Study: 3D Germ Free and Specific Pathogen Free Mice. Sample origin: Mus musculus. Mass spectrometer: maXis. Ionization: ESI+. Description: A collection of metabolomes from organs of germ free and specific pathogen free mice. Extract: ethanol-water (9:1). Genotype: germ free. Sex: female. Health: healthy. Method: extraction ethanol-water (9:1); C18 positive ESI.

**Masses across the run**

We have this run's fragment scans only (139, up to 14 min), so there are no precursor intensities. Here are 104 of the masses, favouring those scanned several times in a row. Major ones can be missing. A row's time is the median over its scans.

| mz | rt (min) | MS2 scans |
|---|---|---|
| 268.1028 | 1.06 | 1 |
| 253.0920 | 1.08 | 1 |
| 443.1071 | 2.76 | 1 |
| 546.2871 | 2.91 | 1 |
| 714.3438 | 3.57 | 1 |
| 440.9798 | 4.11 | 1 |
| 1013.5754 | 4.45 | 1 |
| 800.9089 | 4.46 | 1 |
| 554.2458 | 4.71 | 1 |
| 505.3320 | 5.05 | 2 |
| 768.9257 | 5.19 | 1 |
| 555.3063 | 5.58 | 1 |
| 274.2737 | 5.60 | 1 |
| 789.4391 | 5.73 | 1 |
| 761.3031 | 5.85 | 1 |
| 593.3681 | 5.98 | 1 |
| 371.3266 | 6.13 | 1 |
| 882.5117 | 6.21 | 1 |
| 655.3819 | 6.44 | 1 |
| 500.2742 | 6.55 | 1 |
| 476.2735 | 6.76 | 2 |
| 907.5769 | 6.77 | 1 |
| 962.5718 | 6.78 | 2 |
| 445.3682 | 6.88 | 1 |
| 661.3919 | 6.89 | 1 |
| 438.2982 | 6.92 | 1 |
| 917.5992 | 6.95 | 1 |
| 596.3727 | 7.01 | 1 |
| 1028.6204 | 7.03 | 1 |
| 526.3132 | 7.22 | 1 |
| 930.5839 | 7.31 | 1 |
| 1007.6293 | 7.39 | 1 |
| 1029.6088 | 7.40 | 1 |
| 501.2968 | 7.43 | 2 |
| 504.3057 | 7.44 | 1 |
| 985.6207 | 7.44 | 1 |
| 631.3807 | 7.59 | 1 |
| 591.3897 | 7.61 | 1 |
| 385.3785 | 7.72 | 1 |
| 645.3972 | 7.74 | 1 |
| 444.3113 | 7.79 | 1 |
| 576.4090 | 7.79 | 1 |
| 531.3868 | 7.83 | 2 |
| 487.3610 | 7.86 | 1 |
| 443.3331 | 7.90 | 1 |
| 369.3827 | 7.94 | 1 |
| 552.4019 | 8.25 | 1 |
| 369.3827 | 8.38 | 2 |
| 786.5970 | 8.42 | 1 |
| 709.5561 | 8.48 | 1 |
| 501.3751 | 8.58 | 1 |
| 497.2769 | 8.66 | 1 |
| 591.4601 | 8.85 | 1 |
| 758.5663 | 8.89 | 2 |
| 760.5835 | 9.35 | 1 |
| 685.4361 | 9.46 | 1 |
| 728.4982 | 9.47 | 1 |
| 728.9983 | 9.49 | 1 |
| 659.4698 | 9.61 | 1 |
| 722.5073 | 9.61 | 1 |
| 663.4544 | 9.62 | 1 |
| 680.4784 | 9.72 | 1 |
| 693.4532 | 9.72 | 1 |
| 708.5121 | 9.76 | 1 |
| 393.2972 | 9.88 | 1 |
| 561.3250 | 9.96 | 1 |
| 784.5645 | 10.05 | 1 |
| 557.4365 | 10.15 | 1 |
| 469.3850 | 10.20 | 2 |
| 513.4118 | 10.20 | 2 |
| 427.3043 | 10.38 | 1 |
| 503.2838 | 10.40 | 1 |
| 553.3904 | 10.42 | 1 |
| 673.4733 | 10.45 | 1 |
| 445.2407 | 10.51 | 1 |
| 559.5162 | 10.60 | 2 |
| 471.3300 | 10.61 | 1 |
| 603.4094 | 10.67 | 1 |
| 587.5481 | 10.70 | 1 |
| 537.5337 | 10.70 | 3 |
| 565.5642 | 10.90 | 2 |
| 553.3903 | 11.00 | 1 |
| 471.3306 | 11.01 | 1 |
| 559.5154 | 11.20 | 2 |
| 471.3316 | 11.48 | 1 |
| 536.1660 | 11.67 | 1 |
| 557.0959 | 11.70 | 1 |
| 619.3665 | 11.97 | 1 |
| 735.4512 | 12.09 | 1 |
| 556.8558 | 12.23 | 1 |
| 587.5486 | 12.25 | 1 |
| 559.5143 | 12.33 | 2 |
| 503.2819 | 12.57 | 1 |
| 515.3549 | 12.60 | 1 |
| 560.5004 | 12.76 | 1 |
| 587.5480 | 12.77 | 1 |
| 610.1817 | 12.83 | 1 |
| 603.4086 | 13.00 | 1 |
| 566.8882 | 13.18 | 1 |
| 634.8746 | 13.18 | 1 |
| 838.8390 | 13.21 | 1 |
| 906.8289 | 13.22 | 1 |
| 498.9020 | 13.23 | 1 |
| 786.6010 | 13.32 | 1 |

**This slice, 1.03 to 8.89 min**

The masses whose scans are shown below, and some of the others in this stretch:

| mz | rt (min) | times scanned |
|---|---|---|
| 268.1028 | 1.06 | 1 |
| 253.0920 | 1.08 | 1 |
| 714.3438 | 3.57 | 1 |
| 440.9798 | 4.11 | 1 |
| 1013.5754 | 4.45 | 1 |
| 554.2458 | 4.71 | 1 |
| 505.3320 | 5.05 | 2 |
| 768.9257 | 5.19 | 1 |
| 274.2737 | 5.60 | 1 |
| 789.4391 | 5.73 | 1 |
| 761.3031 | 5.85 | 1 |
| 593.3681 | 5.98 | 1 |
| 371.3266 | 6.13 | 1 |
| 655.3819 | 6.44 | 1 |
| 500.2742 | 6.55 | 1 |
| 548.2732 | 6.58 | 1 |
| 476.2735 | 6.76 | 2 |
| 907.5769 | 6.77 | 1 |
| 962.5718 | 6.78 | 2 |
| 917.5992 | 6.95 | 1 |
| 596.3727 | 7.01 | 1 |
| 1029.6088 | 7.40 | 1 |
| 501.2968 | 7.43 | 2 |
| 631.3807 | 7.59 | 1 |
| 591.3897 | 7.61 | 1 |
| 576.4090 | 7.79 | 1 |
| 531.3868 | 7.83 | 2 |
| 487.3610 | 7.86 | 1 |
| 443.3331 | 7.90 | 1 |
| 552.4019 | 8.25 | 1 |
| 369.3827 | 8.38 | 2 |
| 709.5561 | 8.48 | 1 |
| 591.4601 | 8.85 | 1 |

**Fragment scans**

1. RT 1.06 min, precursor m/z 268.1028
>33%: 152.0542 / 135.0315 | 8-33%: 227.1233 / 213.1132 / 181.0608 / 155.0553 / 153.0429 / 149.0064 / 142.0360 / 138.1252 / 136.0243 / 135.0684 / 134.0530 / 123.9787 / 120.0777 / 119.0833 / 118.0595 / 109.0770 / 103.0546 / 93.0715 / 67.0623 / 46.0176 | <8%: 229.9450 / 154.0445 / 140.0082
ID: Likely formula C10H13N5O4 ([M+H]+, ion C10H14N5O4+). (p = 0.82).
Ranked candidates for C10H13N5O4 [M+H]+: Nc1nc(=O)c2ncn(C3OC(CO)CC3O)c2[nH]1: 14%; 2'-Deoxyguanosine, N=c1nc(O)c2ncn(C3CC(O)C(CO)O3)c2[nH]1: 7%; Nc1nc2c(ncn2CC(CCO)C(=O)O)c(=O)[nH]1: 5%; not listed: 74%
Peak formulas, by exact mass: m/z 181.0608 C8H9N2O3+ (C2H5N3O lost); m/z 153.0429 C7H7NO3+•; m/z 140.0082 C4H2N3O3+; m/z 135.0684 C8H9NO+•; m/z 135.0315 C7H5NO2+•; m/z 120.0777 C3H10N3O2+; m/z 109.0770 C6H9N2+

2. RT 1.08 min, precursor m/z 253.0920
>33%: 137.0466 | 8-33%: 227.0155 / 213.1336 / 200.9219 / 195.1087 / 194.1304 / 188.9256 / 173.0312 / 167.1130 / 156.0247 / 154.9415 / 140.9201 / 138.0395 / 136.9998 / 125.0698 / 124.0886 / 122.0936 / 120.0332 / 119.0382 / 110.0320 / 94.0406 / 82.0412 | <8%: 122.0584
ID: [M+H]+ of C10H12N4O4; a weak lead is Deoxyinosine, O=c1[nH]cnc2c1ncn2C1CC(O)C(CO)O1 or something close to it.

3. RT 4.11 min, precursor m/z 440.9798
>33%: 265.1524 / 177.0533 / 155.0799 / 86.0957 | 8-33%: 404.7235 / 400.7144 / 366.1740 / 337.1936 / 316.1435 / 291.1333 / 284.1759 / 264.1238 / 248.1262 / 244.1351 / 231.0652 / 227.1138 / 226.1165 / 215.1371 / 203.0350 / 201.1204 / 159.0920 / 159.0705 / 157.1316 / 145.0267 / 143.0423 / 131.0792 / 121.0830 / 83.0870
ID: Low-mass fragments fit 159.0920 C10H11N2+, 86.0957 C5H12N+. Possible markers: 86.0957 (leucine or isoleucine immonium).

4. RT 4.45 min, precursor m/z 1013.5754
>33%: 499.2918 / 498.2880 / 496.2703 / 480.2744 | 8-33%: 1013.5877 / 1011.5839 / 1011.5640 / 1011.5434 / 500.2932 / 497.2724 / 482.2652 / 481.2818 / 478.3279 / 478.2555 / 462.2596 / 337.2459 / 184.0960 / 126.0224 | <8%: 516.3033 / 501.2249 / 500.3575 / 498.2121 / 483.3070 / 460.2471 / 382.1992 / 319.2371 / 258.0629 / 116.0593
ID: Best ion formula, uncertain: C52H89N2O13S2+. Another ion of the same compound would help confirm this. (p = 0.78).
Peak formulas, by exact mass: m/z 460.2471 C29H34NO4+; m/z 319.2371 C19H31N2O2+; m/z 184.0960 C9H14NO3+; m/z 126.0224 C2H8NO3S+

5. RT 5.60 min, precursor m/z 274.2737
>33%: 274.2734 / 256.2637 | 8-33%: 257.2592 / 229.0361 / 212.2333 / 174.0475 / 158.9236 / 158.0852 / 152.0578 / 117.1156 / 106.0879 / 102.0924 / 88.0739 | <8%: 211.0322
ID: Likely formula C16H35NO2 ([M+H]+, ion C16H36NO2+).

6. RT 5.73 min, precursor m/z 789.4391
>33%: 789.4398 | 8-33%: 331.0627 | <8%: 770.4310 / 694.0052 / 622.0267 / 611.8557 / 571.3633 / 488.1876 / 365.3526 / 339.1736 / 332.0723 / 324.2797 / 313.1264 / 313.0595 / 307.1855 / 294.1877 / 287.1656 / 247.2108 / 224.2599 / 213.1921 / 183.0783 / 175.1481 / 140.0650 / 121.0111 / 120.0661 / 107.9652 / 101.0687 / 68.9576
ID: Best ion formula, uncertain: C41H66NaO13+. This scan alone may not settle the call.

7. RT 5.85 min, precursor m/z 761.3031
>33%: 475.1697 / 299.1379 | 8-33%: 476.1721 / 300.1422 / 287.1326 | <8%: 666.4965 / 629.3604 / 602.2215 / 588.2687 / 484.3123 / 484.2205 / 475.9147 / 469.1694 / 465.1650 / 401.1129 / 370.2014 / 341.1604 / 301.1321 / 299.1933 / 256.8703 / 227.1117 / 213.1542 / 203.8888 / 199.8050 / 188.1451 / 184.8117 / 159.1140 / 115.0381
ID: Best ion formula, uncertain: C39H45N4O12+. (p = 0.65).
Ranked candidates for C39H44N4O12 [M+H]+: Bilirubin glucuronide, C=CC1=C(C)C(=Cc2[nH]c(Cc3[nH]c(C=C4NC(=O)C(C)=C4C=C)c(C)c3CCC(=O)O)c(CCC(=O)OC3OC(C(=O)O)C(O)C(O)C3O)c2C)NC1=O: 21%; mono(glucosyluronic acid)bilirubin, C=CC1=C(C)C(=Cc2[nH]c(Cc3[nH]c(C=C4NC(=O)C(C)=C4C=C)c(C)c3CCC(=O)OC3OC(C(=O)O)C(O)C(O)C3O)c(CCC(=O)O)c2C)NC1=O: 12%; C=CC1=C(C)C(=Cc2[nH]c(Cc3[nH]c(C=C4NC(=O)C(C)=C4C=C)c(C)c3CCC(=O)O)c(CCC(=O)OC3C(O)OC(C(=O)O)C(O)C3O)c2C)NC1=O: 6%; C=CC1=C(C)C(=CC2=NC(Cc3[nH]c(C=C4NC(=O)C(C)=C4C=C)c(C)c3CCC(=O)OC3OC(C(=O)O)C(O)C(O)C3O)C(CCC(=O)O)=C2C)NC1=O: 4%; C=CC1=C(C)C(=Cc2[nH]c(Cc3[nH]c(C=C4NC(=O)C(C)=C4C=C)c(C)c3CCC(=O)OC3C(O)C(O)OC(C(=O)O)C3O)c(CCC(=O)O)c2C)NC1=O: 3%; not listed: 54%
Peak formulas, by exact mass: m/z 602.2215 C30H36NO12+; m/z 588.2687 C33H38N3O7+; m/z 465.1650 C25H25N2O7+; m/z 370.2014 C22H28NO4+; m/z 301.1321 C20H17N2O+; m/z 299.1933 C10H27N4O6+; m/z 299.1379 C17H19N2O3+; m/z 287.1326 C10H23O9+; m/z 227.1117 C8H19O7+; m/z 115.0381 C5H7O3+

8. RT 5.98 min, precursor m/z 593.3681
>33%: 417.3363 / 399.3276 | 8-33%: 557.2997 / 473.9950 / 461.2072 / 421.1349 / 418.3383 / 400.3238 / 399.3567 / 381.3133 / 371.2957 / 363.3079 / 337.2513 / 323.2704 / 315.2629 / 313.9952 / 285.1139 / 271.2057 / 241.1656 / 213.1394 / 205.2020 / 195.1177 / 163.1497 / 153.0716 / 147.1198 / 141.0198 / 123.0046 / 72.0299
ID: Neutral losses: C6H8O6 to 417.3363.

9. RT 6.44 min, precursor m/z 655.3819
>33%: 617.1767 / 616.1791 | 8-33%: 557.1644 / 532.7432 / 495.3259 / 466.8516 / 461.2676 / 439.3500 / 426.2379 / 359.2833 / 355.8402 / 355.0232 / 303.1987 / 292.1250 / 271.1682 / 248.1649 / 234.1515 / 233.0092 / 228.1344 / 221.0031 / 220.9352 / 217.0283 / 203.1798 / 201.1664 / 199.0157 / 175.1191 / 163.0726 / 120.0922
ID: Best ion formula, uncertain: C36H56NaO9+. Much of the strong signal is not assigned to this ion.

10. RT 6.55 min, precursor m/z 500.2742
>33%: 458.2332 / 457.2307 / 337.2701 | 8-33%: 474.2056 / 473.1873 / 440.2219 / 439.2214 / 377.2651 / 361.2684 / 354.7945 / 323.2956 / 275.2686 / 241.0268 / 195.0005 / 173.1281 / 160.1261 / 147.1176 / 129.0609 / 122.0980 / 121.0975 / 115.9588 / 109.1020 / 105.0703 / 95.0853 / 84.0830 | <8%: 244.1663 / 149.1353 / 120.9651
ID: A weak lead: LPE 18:2, C23H44NO7P, [M+Na]+. (p = 0.59).
Peak formulas, by exact mass: m/z 457.2307 C21H39NaO7P+ (C2H5N lost); m/z 439.2214 C21H37NaO6P+ (C2H7NO lost); m/z 377.2651 C21H38NaO4+; m/z 337.2701 C19H38NaO3+; m/z 323.2956 C21H39O2+; m/z 244.1663 C14H23NNaO+; m/z 147.1176 C11H15+; m/z 109.1020 C8H13+; m/z 105.0703 C8H9+; m/z 95.0853 C7H11+

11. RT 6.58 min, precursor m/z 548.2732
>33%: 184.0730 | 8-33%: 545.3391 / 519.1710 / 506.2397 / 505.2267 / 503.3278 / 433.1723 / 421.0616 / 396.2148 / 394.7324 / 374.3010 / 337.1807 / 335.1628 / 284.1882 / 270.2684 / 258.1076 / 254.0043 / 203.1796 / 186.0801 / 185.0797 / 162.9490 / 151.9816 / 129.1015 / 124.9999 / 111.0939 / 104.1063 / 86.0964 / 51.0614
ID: Best ion formula, uncertain: C27H44NNaO7P+. Another ion of the same compound would help confirm this. (p = 0.83).
Peak formulas, by exact mass: m/z 506.2397 C25H40NaO7P+•; m/z 433.1723 C21H31NaO6P+; m/z 374.3010 C22H41NNaO2+; m/z 337.1807 C18H28NO3P+•; m/z 203.1796 C15H23+; m/z 185.0797 C9H13O4+; m/z 104.1063 C5H14NO+; m/z 86.0964 C5H12N+

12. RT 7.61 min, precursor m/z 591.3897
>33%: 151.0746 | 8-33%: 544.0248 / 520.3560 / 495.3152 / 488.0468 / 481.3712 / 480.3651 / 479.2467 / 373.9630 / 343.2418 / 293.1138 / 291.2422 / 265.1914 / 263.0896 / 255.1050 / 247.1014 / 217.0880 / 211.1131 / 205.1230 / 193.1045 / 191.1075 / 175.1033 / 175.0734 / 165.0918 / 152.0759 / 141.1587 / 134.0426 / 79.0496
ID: Low-mass fragments fit 165.0918 C10H13O2+.

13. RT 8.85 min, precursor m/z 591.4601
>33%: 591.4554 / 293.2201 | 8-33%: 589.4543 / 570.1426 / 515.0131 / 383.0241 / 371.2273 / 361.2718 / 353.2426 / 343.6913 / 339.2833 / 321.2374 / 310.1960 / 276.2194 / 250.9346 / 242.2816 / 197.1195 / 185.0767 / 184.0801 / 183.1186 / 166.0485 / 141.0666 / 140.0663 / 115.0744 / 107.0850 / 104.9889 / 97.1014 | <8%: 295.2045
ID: Low-mass fragments fit 107.0850 C8H11+, 97.1014 C7H13+.

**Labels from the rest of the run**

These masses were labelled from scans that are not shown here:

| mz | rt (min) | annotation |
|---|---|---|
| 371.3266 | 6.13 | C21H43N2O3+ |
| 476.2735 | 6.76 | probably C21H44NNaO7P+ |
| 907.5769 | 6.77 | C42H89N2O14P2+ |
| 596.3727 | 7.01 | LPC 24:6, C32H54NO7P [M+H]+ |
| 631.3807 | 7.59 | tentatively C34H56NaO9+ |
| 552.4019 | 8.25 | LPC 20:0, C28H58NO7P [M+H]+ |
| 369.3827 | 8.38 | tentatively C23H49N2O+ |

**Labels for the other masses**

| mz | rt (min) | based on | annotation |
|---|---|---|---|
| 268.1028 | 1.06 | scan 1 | probably C10H13N5O4 [M+H]+ |
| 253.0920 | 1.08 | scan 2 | tentatively Deoxyinosine or an isomer, C10H12N4O4 [M+H]+ |
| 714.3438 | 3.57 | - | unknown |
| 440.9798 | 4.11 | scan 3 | unknown |
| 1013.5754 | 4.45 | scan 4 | tentatively C52H89N2O13S2+ |
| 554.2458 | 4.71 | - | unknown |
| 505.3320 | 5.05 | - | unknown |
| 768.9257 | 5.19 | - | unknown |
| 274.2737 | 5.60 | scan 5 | probably C16H35NO2 [M+H]+ |
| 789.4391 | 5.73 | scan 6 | tentatively C41H66NaO13+ |
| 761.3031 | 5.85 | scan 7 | tentatively C39H45N4O12+ |
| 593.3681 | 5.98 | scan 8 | unknown |
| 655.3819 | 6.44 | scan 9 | tentatively C36H56NaO9+ (the spectrum may be mixed) |
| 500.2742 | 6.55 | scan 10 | tentatively LPE 18:2, C23H44NO7P [M+Na]+ |
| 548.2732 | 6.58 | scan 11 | tentatively C27H44NNaO7P+ |
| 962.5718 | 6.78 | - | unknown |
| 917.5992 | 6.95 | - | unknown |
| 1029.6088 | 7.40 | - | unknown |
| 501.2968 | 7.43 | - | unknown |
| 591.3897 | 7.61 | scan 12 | unknown |
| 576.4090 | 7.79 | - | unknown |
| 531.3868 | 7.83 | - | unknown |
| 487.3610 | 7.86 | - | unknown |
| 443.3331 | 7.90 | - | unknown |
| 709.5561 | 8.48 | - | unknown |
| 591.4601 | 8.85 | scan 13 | unknown |